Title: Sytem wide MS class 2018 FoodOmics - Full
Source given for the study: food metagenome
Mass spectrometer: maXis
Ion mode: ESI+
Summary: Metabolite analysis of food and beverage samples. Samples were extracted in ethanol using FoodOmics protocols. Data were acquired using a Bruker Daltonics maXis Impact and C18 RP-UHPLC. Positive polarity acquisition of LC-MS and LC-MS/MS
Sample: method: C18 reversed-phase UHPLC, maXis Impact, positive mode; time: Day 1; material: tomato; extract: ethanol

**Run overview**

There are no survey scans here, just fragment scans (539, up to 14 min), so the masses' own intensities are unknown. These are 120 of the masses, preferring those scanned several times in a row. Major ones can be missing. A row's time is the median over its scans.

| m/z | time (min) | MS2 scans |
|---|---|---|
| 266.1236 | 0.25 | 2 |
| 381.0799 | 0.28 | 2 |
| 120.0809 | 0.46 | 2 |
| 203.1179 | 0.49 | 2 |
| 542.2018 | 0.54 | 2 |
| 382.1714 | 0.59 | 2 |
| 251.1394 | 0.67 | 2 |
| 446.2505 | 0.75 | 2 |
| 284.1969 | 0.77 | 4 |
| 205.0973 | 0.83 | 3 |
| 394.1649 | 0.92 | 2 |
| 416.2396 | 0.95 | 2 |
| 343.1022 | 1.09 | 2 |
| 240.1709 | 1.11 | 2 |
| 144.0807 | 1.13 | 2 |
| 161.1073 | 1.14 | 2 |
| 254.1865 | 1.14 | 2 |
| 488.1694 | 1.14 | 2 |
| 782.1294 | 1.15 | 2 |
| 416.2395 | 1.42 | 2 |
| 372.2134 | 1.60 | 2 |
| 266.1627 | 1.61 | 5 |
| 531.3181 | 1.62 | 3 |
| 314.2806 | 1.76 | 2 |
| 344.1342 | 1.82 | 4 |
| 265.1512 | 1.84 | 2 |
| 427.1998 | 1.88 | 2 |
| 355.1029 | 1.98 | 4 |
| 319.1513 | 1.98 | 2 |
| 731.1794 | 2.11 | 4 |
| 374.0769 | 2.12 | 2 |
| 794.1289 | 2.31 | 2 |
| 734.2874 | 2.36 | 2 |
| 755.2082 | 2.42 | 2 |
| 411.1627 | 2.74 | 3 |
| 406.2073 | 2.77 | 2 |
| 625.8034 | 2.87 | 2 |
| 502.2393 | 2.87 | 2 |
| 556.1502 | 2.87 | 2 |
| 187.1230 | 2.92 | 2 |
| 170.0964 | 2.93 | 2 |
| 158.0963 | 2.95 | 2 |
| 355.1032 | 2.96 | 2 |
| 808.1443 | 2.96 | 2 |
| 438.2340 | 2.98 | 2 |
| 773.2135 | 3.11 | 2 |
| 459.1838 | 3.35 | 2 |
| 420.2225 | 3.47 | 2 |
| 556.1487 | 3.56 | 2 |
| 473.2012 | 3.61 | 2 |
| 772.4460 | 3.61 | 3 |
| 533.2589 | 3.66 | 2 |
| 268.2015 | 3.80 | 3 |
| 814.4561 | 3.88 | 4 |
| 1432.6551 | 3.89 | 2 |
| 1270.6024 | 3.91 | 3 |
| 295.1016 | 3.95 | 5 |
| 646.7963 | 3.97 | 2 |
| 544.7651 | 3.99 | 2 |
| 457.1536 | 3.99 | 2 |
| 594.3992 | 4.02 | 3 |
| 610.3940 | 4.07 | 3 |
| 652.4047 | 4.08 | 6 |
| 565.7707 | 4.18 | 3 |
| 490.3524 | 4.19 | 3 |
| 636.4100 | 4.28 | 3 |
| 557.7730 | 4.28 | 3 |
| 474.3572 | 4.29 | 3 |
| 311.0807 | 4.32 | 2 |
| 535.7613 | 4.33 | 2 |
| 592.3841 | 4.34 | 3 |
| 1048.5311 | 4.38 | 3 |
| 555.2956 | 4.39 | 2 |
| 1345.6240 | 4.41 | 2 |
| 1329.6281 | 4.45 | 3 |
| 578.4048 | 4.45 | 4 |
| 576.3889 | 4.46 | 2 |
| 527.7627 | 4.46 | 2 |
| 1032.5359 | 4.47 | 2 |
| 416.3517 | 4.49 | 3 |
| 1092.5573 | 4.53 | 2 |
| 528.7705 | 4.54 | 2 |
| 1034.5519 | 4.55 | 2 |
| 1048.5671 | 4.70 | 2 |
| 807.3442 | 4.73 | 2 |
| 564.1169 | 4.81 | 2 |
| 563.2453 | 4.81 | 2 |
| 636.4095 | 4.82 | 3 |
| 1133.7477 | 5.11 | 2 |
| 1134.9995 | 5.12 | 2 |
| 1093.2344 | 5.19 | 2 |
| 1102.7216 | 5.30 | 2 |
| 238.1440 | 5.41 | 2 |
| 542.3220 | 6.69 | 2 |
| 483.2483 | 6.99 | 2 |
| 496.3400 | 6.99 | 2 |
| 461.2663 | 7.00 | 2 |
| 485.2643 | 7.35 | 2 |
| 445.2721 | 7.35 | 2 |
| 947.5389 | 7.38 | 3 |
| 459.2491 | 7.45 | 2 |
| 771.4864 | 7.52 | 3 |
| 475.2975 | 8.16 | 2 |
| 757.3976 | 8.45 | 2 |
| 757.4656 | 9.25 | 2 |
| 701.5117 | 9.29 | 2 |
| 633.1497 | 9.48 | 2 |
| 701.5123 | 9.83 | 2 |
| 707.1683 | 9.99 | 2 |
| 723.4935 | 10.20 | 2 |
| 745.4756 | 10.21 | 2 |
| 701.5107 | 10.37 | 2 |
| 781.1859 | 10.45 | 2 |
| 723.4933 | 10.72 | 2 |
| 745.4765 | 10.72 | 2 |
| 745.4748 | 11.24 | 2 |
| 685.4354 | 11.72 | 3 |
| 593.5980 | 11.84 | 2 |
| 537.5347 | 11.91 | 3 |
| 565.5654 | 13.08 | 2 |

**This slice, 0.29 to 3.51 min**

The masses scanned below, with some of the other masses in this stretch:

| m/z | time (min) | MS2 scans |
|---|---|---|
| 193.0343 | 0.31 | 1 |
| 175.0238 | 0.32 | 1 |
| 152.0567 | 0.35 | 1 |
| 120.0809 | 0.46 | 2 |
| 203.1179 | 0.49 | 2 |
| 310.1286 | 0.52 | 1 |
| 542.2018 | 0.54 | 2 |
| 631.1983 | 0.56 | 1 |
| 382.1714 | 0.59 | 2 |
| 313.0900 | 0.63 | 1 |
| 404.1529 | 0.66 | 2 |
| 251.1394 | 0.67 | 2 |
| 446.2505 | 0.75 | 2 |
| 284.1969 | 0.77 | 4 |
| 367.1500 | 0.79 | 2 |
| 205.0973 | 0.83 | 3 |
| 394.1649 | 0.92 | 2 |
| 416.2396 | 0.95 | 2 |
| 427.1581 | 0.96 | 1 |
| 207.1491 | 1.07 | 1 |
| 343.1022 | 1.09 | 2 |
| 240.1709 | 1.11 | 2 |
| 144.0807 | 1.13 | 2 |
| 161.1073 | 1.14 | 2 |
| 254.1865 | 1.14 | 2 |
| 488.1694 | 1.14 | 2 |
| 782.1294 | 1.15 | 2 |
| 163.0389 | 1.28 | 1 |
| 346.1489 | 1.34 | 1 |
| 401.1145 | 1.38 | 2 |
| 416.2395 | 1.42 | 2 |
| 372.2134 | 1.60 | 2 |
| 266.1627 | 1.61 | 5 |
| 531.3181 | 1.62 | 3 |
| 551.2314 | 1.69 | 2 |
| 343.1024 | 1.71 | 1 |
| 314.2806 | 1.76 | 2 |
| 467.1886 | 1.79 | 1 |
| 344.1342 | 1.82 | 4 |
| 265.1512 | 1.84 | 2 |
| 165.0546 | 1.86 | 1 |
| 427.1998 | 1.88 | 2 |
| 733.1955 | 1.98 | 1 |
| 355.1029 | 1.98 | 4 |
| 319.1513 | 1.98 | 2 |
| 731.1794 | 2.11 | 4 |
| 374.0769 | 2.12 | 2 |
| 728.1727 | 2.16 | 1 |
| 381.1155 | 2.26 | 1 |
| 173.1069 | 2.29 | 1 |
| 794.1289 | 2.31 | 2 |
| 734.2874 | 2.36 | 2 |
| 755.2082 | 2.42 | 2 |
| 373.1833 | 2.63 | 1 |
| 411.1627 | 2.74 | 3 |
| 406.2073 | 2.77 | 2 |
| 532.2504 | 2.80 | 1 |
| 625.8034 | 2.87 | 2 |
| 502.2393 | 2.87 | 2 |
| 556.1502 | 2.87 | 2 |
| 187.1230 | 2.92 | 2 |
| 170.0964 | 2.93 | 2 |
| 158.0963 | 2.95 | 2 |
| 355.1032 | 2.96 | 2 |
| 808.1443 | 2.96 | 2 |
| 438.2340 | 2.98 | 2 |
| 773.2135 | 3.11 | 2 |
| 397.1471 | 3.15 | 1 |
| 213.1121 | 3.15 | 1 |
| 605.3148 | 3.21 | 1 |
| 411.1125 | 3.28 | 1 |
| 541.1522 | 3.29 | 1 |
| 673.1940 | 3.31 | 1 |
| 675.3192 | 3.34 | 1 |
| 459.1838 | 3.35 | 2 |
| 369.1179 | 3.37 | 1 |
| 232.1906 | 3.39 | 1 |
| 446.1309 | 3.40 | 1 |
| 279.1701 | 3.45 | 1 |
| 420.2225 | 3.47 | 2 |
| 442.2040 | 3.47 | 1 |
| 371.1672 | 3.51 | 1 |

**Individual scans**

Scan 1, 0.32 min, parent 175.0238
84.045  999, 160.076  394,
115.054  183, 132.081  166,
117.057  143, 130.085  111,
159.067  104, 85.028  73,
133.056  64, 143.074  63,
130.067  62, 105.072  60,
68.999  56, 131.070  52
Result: Ion formula C6H7O6+; adduct and structure open. Another ion of the same compound would help confirm this. Much of the strong signal is not assigned to this ion.

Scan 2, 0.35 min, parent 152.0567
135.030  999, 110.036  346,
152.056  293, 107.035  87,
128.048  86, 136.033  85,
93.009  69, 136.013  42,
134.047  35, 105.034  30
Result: Ion formula C5H6N5O+; adduct and structure open. Estimated probability 1.00. Class: Imidazopyrimidines.
Assigned peaks: 152.056 = precursor; 135.030 = C5H3N4O+ (NH3 lost); 110.036 = C4H4N3O+ (CH2N2 lost); 107.035 = C4H3N4+ (CH3NO lost); 93.009 = C4HN2O+ (CH5N3 lost)

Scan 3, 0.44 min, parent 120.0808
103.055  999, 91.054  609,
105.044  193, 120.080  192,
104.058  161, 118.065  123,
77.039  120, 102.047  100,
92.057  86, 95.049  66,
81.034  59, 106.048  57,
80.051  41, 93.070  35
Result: Ion formula C8H10N+; adduct and structure open. Estimated probability 1.00.
Assigned peaks: 120.080 = precursor; 103.055 = C8H7+ (NH3 lost); 91.054 = C7H7+ (CH3N lost); 77.039 = C6H5+ (C2H5N lost)

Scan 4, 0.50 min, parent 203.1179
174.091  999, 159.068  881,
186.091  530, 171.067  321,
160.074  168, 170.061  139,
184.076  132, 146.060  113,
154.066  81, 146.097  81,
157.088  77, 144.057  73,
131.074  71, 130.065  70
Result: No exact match. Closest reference: Tetrahydroharmine, COc1ccc2c3c([nH]c2c1)C(C)NCC3 ([M+H]+ 217.1335), shifted by -14.0157 (-CH2). Likely C12H14N2O, observed as [M+H]+. Reads as one CH2 fewer (demethylated form or lower homolog). Treat the relationship as a lead only.
Assigned peaks: 186.091 = C12H12NO+ (NH3 lost); 174.091 = C11H12NO+ (CH3N lost); 171.067 = C11H9NO+•; 159.068 = C10H9NO+•; 154.066 = C11H8N+; 146.060 = C9H8NO+ (C3H7N lost); 130.065 = C9H8N+ (C3H7NO lost)

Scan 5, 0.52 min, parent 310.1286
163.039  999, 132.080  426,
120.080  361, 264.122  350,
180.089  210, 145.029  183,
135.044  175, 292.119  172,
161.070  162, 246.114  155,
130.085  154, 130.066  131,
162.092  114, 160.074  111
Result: Ion formula C15H20NO6+; adduct and structure open. Estimated probability 1.00.
Assigned peaks: 292.119 = C15H18NO5+ (H2O lost); 264.122 = C14H18NO4+ (CH2O2 lost); 163.039 = C9H7O3+; 145.029 = C9H5O2+; 135.044 = C8H7O2+; 132.080 = C9H10N+; 120.080 = C8H10N+

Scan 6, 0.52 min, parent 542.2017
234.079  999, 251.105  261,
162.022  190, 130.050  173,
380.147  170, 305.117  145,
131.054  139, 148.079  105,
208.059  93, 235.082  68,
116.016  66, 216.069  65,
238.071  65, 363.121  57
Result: Ion C20H36N3O12S+, likely [M+H]+ of C20H35N3O12S; structure open. Estimated probability 0.95. Class: Carboxylic acids and derivatives.
Assigned peaks: 380.147 = C14H26N3O7S+; 363.121 = C14H23N2O7S+; 305.117 = C12H21N2O5S+; 251.105 = C9H19N2O4S+; 238.071 = C11H12NO5+; 234.079 = C9H16NO4S+; 216.069 = C9H14NO3S+; 162.022 = C5H8NO3S+; 148.079 = C6H14NOS+; 130.050 = C5H8NO3+; 116.016 = C4H6NOS+

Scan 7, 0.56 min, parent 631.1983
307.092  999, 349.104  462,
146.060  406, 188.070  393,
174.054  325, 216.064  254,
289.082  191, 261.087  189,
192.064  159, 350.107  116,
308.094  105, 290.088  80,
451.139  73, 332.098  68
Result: Ion C26H35N2O16+, likely [M+H]+ of C26H34N2O16; structure open. Estimated probability 0.98.
Candidates for C26H34N2O16 [M+H]+, with the chance of each: O=C(O)CC(NC(=O)CC1C(=O)N(C2OC(CO)C(OC3OC(CO)C(O)C(O)C3O)C(O)C2O)c2ccccc21)C(=O)O: 10%; O=C(O)CC(NC(=O)Cc1cn(C2OC(CO)C(O)C(O)C2OC2OC(CO)C(O)C(O)C2O)c2cccc(O)c12)C(=O)O (in silico): 3%; other: 87%
Assigned peaks: 349.104 = C16H17N2O7+; 332.098 = C13H18NO9+; 307.092 = C14H15N2O6+; 289.082 = C14H13N2O5+; 261.087 = C13H13N2O4+; 192.064 = C10H10NO3+; 188.070 = C11H10NO2+; 174.054 = C10H8NO2+; 146.060 = C9H8NO+

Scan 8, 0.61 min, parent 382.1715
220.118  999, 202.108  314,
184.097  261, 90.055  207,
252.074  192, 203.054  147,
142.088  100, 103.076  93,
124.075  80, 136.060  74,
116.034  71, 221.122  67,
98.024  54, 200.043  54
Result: [M+H]+ of C15H27NO10; a weak lead is CC(C)(COC1OC(CO)C(O)C(O)C1O)C(O)C(=O)NCCC(=O)O or something close to it. A better scan would help confirm this. Estimated probability 0.54.
Candidates for C15H27NO10 [M+H]+, with the chance of each: CC(C)(COC1OC(CO)C(O)C(O)C1O)C(O)C(=O)NCCC(=O)O: 17%; other: 83%
Assigned peaks: 220.118 = C9H18NO5+; 203.054 = C8H11O6+; 184.097 = C9H14NO3+; 136.060 = C4H10NO4+; 124.075 = C7H10NO+; 116.034 = C4H6NO3+; 103.076 = C5H11O2+; 98.024 = C4H4NO2+; 90.055 = C3H8NO2+

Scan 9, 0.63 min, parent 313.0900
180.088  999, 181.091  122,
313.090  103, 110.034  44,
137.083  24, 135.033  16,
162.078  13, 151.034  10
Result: Tentative composition C12H18NaO8+. Another ion of the same compound would help confirm this. Much of the strong signal is not assigned to this ion.

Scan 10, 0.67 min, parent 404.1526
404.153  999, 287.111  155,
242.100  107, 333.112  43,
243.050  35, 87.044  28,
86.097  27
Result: Appears at about the same time as scan 8, and the two masses fit one molecule, C15H27NO10, as [M+H]+ there and [M+Na]+ here. The ion is then C15H27NNaO10+.
Candidates for C15H27NO10 [M+Na]+, with the chance of each: CC(C)(COC1OC(CO)C(O)C(O)C1O)C(O)C(=O)NCCC(=O)O: 19%; other: 81%
Assigned peaks: 404.153 = precursor; 287.111 = C11H20NaO7+; 242.100 = C9H17NNaO5+; 87.044 = C4H7O2+

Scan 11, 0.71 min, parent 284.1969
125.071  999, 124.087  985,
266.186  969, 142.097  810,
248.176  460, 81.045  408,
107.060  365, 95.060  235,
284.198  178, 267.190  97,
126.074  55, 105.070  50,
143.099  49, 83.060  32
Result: Ion formula C14H26N3O3+; adduct and structure open. Estimated probability 1.00.
Assigned peaks: 284.198 = precursor; 266.186 = C14H24N3O2+ (H2O lost); 248.176 = C14H22N3O+ (2 H2O lost); 142.097 = C6H12N3O+; 125.071 = C6H9N2O+; 124.087 = C6H10N3+; 107.060 = C6H7N2+; 105.070 = C8H9+; 95.060 = C5H7N2+; 81.045 = C4H5N2+

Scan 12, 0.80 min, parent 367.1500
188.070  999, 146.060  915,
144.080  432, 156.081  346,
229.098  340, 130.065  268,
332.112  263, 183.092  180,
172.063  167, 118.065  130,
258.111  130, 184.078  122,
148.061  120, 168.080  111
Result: C17H22N2O7, [M+H]+: 1-beta-D-Glucopyranosyl-L-tryptophan or an isomer (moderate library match). C(=O)(O)C(N)Cc1cn(C2OC(CO)C(O)C(O)C2O)c2ccccc12. (Nucleosides, nucleotides, and analogues > Nucleoside and nucleotide analogues).
Assigned peaks: 332.112 = C17H18NO6+ (H2O + NH3 lost); 258.111 = C12H18O6+•; 188.070 = C11H10NO2+; 183.092 = C12H11N2+; 172.063 = C10H8N2O+•; 168.080 = C12H10N+; 156.081 = C11H10N+; 146.060 = C9H8NO+; 144.080 = C10H10N+; 130.065 = C9H8N+; 118.065 = C8H8N+

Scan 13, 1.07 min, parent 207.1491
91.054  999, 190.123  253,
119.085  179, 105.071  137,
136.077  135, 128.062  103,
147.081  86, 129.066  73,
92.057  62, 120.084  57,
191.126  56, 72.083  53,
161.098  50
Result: Ion C12H19N2O+, likely [M+H]+ of C12H18N2O; structure open. Estimated probability 0.93. Class: Benzene and substituted derivatives. A better scan would help confirm this.
Candidates for C12H18N2O [M+H]+, with the chance of each: N-(4-aminobutyl)-2-phenylacetamide, NCCCCNC(=O)Cc1ccccc1 (in silico): 19%; other: 81%
Assigned peaks: 190.123 = C12H16NO+ (NH3 lost); 128.062 = C10H8+•; 119.085 = C9H11+ (C3H8N2O lost); 91.054 = C7H7+

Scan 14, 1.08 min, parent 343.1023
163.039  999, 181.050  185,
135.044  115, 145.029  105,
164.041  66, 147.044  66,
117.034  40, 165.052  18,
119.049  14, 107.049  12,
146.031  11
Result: Ion formula C15H19O9+; adduct and structure open. Estimated probability 1.00. Class: Cinnamic acids and derivatives.
Assigned peaks: 181.050 = C9H9O4+; 163.039 = C9H7O3+; 147.044 = C9H7O2+; 145.029 = C9H5O2+; 135.044 = C8H7O2+; 117.034 = C8H5O+

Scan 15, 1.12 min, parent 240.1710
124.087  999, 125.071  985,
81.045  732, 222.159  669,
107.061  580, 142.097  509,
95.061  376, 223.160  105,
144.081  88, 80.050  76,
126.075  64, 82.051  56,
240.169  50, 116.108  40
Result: Likely CCCCCC(=O)NC(CO)Cc1cnc[nH]1 (C12H21N3O2, [M+H]+). Estimated probability 0.72. Class: Fatty Acyls.
Candidates for C12H21N3O2 [M+H]+, with the chance of each: CCCCCC(=O)NC(CO)Cc1cnc[nH]1: 72%; other: 28%
Assigned peaks: 240.169 = precursor; 222.159 = C12H20N3O+ (H2O lost); 144.081 = C10H10N+; 142.097 = C6H12N3O+ from *NC(CO)Cc1cnc[nH]1; 125.071 = C6H9N2O+ from *C(CO)Cc1cnc[nH]1; 124.087 = C6H10N3+; 116.108 = C6H14NO+ from *NC(=O)CCCCC; 107.061 = C6H7N2+; 95.061 = C5H7N2+; 81.045 = C4H5N2+ from *Cc1cnc[nH]1; 80.050 = C5H6N+

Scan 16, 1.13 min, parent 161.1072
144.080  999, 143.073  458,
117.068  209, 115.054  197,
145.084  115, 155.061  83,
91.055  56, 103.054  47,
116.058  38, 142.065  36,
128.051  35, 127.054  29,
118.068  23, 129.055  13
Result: Likely Tryptamine, NCCc1c[nH]c2ccccc12 (C10H12N2, [M+H]+). Estimated probability 0.83. Class: Indoles and derivatives.
Candidates for C10H12N2 [M+H]+, with the chance of each: Tryptamine, NCCc1c[nH]c2ccccc12: 83%; other: 17%
Assigned peaks: 144.080 = C10H10N+ (NH3 lost); 143.073 = C10H9N+•; 115.054 = C9H7+ (CH6N2 lost); 103.054 = C8H7+ (C2H6N2 lost); 91.055 = C7H7+ (C3H6N2 lost)

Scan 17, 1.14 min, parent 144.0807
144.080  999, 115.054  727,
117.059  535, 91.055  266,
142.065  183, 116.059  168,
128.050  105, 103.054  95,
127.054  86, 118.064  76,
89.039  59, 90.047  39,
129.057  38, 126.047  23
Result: Elutes with scan 16, and together they fit one molecule, C10H12N2, as [M+H]+ there and [M+H-NH3]+ here. So this ion is probably C10H10N+.
Assigned peaks: 144.080 = precursor; 128.050 = C9H6N+ (CH4 lost); 127.054 = C10H7+ (NH3 lost); 115.054 = C9H7+ (CH3N lost); 103.054 = C8H7+ (C2H3N lost); 91.055 = C7H7+ (C3H3N lost); 89.039 = C7H5+ (C3H5N lost)

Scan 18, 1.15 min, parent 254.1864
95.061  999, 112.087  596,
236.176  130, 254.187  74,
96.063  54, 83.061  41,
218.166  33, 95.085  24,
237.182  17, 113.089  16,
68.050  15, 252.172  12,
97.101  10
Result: Ion C13H24N3O2+, likely [M+H]+ of C13H23N3O2; structure open. Estimated probability 0.96. Class: Fatty Acyls.
Candidates for C13H23N3O2 [M+H]+, with the chance of each: CCCCCC(O)CC(=O)NCCc1cnc[nH]1 (in silico): 14%; other: 86%
Assigned peaks: 254.187 = precursor; 236.176 = C13H22N3O+ (H2O lost); 112.087 = C5H10N3+; 95.061 = C5H7N2+; 83.061 = C4H7N2+

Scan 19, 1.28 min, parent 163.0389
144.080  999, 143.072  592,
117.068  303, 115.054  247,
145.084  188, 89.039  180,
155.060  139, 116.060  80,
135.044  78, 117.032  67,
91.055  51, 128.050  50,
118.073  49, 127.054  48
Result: Tentative composition C9H7O3+. Much of the strong signal is not assigned to this ion.

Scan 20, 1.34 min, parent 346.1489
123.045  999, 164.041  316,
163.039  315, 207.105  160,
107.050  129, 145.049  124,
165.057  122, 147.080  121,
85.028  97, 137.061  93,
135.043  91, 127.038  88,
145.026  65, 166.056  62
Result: Ion C15H24NO8+, likely [M+NH4]+ of C15H20O8; structure open. Estimated probability 0.93.
Assigned peaks: 165.057 = C12H7N+•; 163.039 = C9H7O3+; 147.080 = C10H11O+; 145.049 = C6H9O4+; 127.038 = C6H7O3+; 123.045 = C7H7O2+; 107.050 = C7H7O+; 85.028 = C4H5O2+

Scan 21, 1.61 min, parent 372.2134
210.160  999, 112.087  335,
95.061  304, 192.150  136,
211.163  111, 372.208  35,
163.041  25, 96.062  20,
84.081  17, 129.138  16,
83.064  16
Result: Ion C17H30N3O6+, likely [M+H]+ of C17H29N3O6; structure open. Estimated probability 0.80.
Candidates for C17H29N3O6 [M+H]+, with the chance of each: CCCCCC(=O)NCCc1cncn1C1OC(CO)C(O)C(O)C1O (in silico): 13%; other: 87%
Assigned peaks: 372.208 = precursor; 210.160 = C11H20N3O+; 192.150 = C11H18N3+; 112.087 = C5H10N3+; 95.061 = C5H7N2+

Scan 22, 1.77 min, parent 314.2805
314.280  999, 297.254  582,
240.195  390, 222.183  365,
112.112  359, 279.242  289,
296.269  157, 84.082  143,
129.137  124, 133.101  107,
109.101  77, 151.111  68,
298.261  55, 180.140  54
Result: Ion C17H36N3O2+, likely [M+H]+ of C17H35N3O2; structure open. Estimated probability 0.94.
Assigned peaks: 314.280 = precursor; 297.254 = C17H33N2O2+ (NH3 lost); 296.269 = C17H34N3O+ (H2O lost); 279.242 = C17H31N2O+ (H2O + NH3 lost); 240.195 = C14H26NO2+ (C3H10N2 lost); 151.111 = C10H15O+; 133.101 = C10H13+; 112.112 = C7H14N+; 109.101 = C8H13+

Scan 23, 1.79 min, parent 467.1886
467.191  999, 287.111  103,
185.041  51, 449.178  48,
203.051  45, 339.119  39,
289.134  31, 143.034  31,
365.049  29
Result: Ion C21H32NaO10+, likely [M+Na]+ of C21H32O10; structure open. Estimated probability 0.90.
Candidates for C21H32O10 [M+Na]+, with the chance of each: dihydrophaseic acid 4-O-glucoside, CC(C=CC1(O)C2(C)COC1(C)CC(OC1OC(CO)C(O)C(O)C1O)C2)=CC(=O)O: 16%; other: 84%
Assigned peaks: 467.191 = precursor; 449.178 = C21H30NaO9+ (H2O lost); 287.111 = C11H20NaO7+; 185.041 = C6H10NaO5+; 143.034 = C6H7O4+

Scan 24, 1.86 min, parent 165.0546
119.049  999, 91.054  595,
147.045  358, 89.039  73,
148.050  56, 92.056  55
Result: Ion formula C9H9O3+; adduct and structure open. Estimated probability 1.00. Class: Cinnamic acids and derivatives.
Assigned peaks: 147.045 = C9H7O2+ (H2O lost); 119.049 = C8H7O+ (CH2O2 lost); 91.054 = C7H7+ (C2H2O3 lost); 89.039 = C7H5+ (C2H4O3 lost)

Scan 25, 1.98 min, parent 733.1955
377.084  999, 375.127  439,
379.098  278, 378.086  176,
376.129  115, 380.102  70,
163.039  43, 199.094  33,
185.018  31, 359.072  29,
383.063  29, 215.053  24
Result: Ion C32H38NaO18+, likely [M+Na]+ of C32H38O18; structure open. Estimated probability 0.70.
Assigned peaks: 379.098 = C16H20NaO9+; 377.084 = C16H18NaO9+; 375.127 = C14H24NaO10+; 163.039 = C9H7O3+

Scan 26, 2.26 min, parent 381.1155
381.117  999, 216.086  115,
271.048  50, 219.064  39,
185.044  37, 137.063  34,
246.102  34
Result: Tentative composition C16H22NaO9+. A better scan would help confirm this.

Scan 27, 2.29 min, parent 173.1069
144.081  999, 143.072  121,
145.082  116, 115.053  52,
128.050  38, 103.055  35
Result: Ion formula C11H13N2+; adduct and structure open. Estimated probability 1.00. Class: Indoles and derivatives.
Assigned peaks: 144.081 = C10H10N+ (CH3N lost)

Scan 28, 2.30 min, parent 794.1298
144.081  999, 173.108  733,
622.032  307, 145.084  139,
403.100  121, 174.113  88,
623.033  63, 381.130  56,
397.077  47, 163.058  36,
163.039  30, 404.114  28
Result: Small ions: 173.108 C11H13N2+, 144.081 C10H10N+. Formula: undetermined. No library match.

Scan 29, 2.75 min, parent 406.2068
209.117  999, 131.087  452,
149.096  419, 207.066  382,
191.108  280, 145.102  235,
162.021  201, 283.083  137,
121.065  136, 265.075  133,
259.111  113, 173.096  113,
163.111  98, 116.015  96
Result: Ion C18H32NO9+, likely [M+NH4]+ of C18H28O9; structure open. A better scan would help confirm this. Estimated probability 0.90.
Candidates for C18H28O9 [M+NH4]+, with the chance of each: CC=CC(CC1C(=O)CCC1CC(=O)O)OC1OC(CO)C(O)C(O)C1O: 5%; O=C(O)CC1CCC(=O)C1CCC=CCOC1OC(CO)C(O)C(O)C1O: 5%; beta-Glucopyranosyl-11-hydroxyjasmonic acid, CC(C=CCC1C(=O)CCC1CC(=O)O)OC1OC(CO)C(O)C(O)C1O: 3%; O=C(O)CC1CCC(=O)C1CC=CCCOC1C(CO)OC(O)C(O)C1O: 3%; other: 84%
Assigned peaks: 209.117 = C12H17O3+; 207.066 = C11H11O4+; 173.096 = C12H13O+; 163.111 = C11H15O+; 149.096 = C10H13O+; 145.102 = C11H13+; 121.065 = C8H9O+

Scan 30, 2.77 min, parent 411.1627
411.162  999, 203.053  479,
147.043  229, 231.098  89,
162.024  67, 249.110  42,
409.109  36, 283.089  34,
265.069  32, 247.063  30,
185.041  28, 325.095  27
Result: Comes out with scan 29, and together they fit one molecule, C18H28O9, as [M+NH4]+ there and [M+Na]+ here. That would make the ion C18H28NaO9+.
Assigned peaks: 411.162 = precursor; 265.069 = C11H14NaO6+; 249.110 = C12H18NaO4+; 231.098 = C12H16NaO3+; 203.053 = C6H12NaO6+; 185.041 = C6H10NaO5+; 147.043 = C9H7O2+

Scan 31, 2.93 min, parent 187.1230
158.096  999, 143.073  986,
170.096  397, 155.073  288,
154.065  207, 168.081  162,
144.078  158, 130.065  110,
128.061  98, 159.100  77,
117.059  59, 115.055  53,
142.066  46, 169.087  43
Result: Tentatively Tetrahydroharman, CC1NCCc2c1[nH]c1ccccc21 (C12H14N2, [M+H]+). Estimated probability 0.63.
Candidates for C12H14N2 [M+H]+, with the chance of each: Tetrahydroharman, CC1NCCc2c1[nH]c1ccccc21: 63%; 1-methyl-2,3,4,5-tetrahydro-1H-pyrido[4,3-b]indole, CC1NCCc2[nH]c3ccccc3c21: 6%; other: 31%
Assigned peaks: 170.096 = C12H12N+ (NH3 lost); 158.096 = C11H12N+ (CH3N lost); 155.073 = C11H9N+•; 143.073 = C10H9N+•; 142.066 = C10H8N+ (C2H7N lost); 130.065 = C9H8N+ (C3H7N lost); 115.055 = C9H7+ (C3H8N2 lost)

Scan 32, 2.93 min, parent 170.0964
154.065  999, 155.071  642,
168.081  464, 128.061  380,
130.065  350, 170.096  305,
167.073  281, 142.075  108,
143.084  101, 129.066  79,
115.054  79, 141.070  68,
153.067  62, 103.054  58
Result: Comes out with scan 31, and together they fit one molecule, C12H14N2, as [M+H]+ there and [M+H-NH3]+ here. So this ion is probably C12H12N+.
Assigned peaks: 170.096 = precursor; 154.065 = C11H8N+ (CH4 lost); 141.070 = C11H9+ (CH3N lost); 130.065 = C9H8N+ (C3H4 lost); 128.061 = C10H8+•; 115.054 = C9H7+ (C3H5N lost); 103.054 = C8H7+ (C4H5N lost)

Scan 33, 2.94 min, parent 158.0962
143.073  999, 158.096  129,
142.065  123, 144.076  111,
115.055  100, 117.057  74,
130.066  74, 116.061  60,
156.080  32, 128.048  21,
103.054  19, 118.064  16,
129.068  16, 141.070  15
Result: Ion formula C11H12N+; adduct and structure open. May be an in-source fragment. Estimated probability 1.00.
Assigned peaks: 158.096 = precursor; 143.073 = C10H9N+•; 142.065 = C10H8N+ (CH4 lost); 130.066 = C9H8N+ (C2H4 lost); 115.055 = C9H7+ (C2H5N lost)

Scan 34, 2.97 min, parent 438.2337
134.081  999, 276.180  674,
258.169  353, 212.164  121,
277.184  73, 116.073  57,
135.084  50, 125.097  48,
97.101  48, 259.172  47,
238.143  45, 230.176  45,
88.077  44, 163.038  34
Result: Tentative composition C19H36NO10+. Estimated probability 0.82. Class: Fatty Acyls.
Assigned peaks: 276.180 = C13H26NO5+; 258.169 = C13H24NO4+; 238.143 = C13H20NO3+; 230.176 = C12H24NO3+; 212.164 = C12H22NO2+; 134.081 = C5H12NO3+; 97.101 = C7H13+

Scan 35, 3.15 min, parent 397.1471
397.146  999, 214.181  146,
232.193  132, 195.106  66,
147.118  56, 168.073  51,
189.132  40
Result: Ion formula C17H26NaO9+; adduct and structure open. Another ion of the same compound would help confirm this.

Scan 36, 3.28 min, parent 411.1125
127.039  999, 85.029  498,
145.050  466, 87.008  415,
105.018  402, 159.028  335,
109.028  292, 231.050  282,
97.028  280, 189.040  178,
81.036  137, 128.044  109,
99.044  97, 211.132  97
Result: Tentative composition C15H23O13+. Estimated probability 0.80.
Candidates for C15H24O14 [M+H-H2O]+, with the chance of each: O=C(O)CC(=O)OCC1OC(OC2C(CO)OC(O)C(O)C2O)C(O)C(O)C1O (in silico): 11%; O=C(O)CC(=O)OCC1OC(OCC2OC(O)C(O)C(O)C2O)C(O)C(O)C1O (in silico): 6%; other: 83%
Assigned peaks: 231.050 = C9H11O7+; 211.132 = C12H19O3+; 189.040 = C7H9O6+; 145.050 = C6H9O4+; 127.039 = C6H7O3+; 109.028 = C6H5O2+; 105.018 = C3H5O4+; 99.044 = C5H7O2+; 97.028 = C5H5O2+; 87.008 = C3H3O3+; 85.029 = C4H5O2+

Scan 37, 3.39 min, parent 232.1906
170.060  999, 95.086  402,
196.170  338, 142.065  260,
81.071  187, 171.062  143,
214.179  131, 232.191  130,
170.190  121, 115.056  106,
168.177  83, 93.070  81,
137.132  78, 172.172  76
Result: Tentative composition C12H26NO3+. The call may need more than this one scan.

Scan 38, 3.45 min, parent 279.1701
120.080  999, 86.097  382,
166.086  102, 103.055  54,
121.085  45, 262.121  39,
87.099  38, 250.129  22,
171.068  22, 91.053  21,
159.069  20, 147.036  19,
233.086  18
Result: [M+H]+ of C15H22N2O3; a weak lead is H-Phe-Leu-OH, CC(C)CC(NC(=O)C(N)Cc1ccccc1)C(=O)O or something close to it. Estimated probability 0.54.
Assigned peaks: 166.086 = C9H12NO2+; 120.080 = C8H10N+; 86.097 = C5H12N+

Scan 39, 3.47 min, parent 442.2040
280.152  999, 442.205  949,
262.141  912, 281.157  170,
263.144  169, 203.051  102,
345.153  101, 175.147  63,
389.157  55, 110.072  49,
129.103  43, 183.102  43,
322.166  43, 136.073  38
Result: Ion C19H33NNaO9+, likely [M+Na]+ of C19H33NO9; structure open. Estimated probability 0.79.
Assigned peaks: 442.205 = precursor; 345.153 = C16H25O8+ (C3H8NNaO lost); 280.152 = C13H23NNaO4+; 262.141 = C13H21NNaO3+; 183.102 = C10H15O3+

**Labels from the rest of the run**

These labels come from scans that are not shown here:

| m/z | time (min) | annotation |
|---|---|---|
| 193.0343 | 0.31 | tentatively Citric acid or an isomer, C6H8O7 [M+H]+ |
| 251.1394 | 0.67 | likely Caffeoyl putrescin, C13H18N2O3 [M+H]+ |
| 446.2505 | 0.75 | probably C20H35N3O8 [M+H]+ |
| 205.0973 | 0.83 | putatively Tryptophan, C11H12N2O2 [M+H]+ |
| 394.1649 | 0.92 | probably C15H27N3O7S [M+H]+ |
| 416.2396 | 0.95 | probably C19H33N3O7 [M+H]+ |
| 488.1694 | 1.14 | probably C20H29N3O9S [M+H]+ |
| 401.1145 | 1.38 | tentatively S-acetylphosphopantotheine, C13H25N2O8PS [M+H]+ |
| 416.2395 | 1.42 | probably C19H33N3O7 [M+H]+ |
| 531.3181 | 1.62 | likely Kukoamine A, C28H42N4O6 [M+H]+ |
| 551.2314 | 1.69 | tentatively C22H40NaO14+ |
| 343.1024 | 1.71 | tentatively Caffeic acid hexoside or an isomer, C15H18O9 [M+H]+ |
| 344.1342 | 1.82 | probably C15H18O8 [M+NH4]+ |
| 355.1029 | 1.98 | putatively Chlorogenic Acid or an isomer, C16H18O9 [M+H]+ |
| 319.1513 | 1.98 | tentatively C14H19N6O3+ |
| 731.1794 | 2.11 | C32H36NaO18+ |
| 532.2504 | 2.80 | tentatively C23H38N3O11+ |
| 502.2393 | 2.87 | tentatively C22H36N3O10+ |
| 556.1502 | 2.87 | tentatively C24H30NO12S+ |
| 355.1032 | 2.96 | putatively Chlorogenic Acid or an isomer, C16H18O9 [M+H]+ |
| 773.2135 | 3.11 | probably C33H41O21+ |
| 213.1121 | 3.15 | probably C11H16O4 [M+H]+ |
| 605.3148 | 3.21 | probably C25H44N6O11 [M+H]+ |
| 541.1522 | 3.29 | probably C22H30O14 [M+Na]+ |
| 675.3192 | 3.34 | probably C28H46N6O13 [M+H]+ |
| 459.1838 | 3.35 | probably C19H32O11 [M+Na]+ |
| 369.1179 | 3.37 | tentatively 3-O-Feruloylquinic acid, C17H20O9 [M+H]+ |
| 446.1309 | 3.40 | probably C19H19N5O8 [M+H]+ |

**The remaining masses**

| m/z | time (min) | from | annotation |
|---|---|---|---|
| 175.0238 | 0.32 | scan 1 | probably C6H7O6+ (the spectrum may be mixed) |
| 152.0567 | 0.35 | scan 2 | C5H6N5O+ |
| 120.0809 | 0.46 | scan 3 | C8H10N+ |
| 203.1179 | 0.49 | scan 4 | probably C12H14N2O [M+H]+ |
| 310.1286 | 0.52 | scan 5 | C15H20NO6+ |
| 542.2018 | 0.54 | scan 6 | probably C20H35N3O12S [M+H]+ |
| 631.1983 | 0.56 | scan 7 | probably C26H34N2O16 [M+H]+ |
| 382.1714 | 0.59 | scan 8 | tentatively CC(C)(COC1OC(CO)C(O)C(O)C1O)C(O)C(=O)NCCC(=O)O or an isomer, C15H27NO10 [M+H]+ |
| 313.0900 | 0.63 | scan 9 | tentatively C12H18NaO8+ (the spectrum may be mixed) |
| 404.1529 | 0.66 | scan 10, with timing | probably [M+Na]+ of the molecule that gives 382.1714 (C15H27NO10) |
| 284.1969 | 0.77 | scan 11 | C14H26N3O3+ |
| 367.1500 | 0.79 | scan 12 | tentatively 1-beta-D-Glucopyranosyl-L-tryptophan or an isomer, C17H22N2O7 [M+H]+ |
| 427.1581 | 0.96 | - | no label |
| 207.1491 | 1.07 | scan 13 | probably C12H18N2O [M+H]+ |
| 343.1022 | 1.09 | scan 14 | C15H19O9+ |
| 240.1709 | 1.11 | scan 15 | likely CCCCCC(=O)NC(CO)Cc1cnc[nH]1, C12H21N3O2 [M+H]+ |
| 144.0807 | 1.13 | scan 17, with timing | probably [M+H-NH3]+ of the molecule that gives 161.1073 (likely Tryptamine) |
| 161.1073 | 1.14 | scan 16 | likely Tryptamine, C10H12N2 [M+H]+ |
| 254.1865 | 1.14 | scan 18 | probably C13H23N3O2 [M+H]+ |
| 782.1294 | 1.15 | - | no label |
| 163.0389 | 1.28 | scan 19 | tentatively C9H7O3+ (the spectrum may be mixed) |
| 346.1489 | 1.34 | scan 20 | probably C15H20O8 [M+NH4]+ |
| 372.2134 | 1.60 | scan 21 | probably C17H29N3O6 [M+H]+ |
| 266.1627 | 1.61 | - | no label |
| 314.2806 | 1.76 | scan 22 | probably C17H35N3O2 [M+H]+ |
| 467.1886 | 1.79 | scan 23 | probably C21H32O10 [M+Na]+ |
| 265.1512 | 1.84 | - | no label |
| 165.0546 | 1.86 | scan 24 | C9H9O3+ |
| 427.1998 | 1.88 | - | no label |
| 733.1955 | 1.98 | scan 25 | probably C32H38O18 [M+Na]+ |
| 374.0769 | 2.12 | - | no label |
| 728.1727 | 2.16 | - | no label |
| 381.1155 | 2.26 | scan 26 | tentatively C16H22NaO9+ |
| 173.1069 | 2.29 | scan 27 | C11H13N2+ |
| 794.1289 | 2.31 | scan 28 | no label |
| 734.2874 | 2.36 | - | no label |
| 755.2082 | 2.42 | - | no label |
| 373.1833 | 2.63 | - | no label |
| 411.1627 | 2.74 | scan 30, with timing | probably [M+Na]+ of the molecule that gives 406.2073 (C18H28O9) |
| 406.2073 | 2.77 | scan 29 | probably C18H28O9 [M+NH4]+ |
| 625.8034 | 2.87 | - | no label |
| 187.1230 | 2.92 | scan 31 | tentatively Tetrahydroharman, C12H14N2 [M+H]+ |
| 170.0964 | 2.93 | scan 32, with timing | probably [M+H-NH3]+ of the molecule that gives 187.1230 (tentatively Tetrahydroharman) |
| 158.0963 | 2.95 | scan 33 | C11H12N+ |
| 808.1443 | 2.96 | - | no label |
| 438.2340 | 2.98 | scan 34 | tentatively C19H36NO10+ |
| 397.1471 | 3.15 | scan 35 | probably C17H26NaO9+ |
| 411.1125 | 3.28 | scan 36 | tentatively C15H23O13+ |
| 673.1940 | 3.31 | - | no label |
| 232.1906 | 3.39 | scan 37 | tentatively C12H26NO3+ |
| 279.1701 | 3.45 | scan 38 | tentatively H-Phe-Leu-OH or an isomer, C15H22N2O3 [M+H]+ |
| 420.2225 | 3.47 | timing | probably [M+H]+ of the molecule that gives 442.2040 (C19H33NO9) |
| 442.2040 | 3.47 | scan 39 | probably C19H33NO9 [M+Na]+ |
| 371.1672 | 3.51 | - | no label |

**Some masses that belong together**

- At 0.59 min, 2 masses probably come from one molecule, tentatively CC(C)(COC1OC(CO)C(O)C(O)C1O)C(O)C(=O)NCCC(=O)O or an isomer (C15H27NO10): 382.1714 [M+H]+ and 404.1529 [M+Na]+.
- At 1.14 min, 2 masses probably come from one molecule, likely Tryptamine (C10H12N2): 161.1073 [M+H]+ and 144.0807 [M+H-NH3]+.
- At 2.77 min, 2 masses probably come from one molecule, C18H28O9: 406.2073 [M+NH4]+ and 411.1627 [M+Na]+.
- At 2.92 min, 2 masses probably come from one molecule, tentatively Tetrahydroharman (C12H14N2): 187.1230 [M+H]+ and 170.0964 [M+H-NH3]+.
- At 3.47 min, 2 masses probably come from one molecule, C19H33NO9: 442.2040 [M+Na]+ and 420.2225 [M+H]+.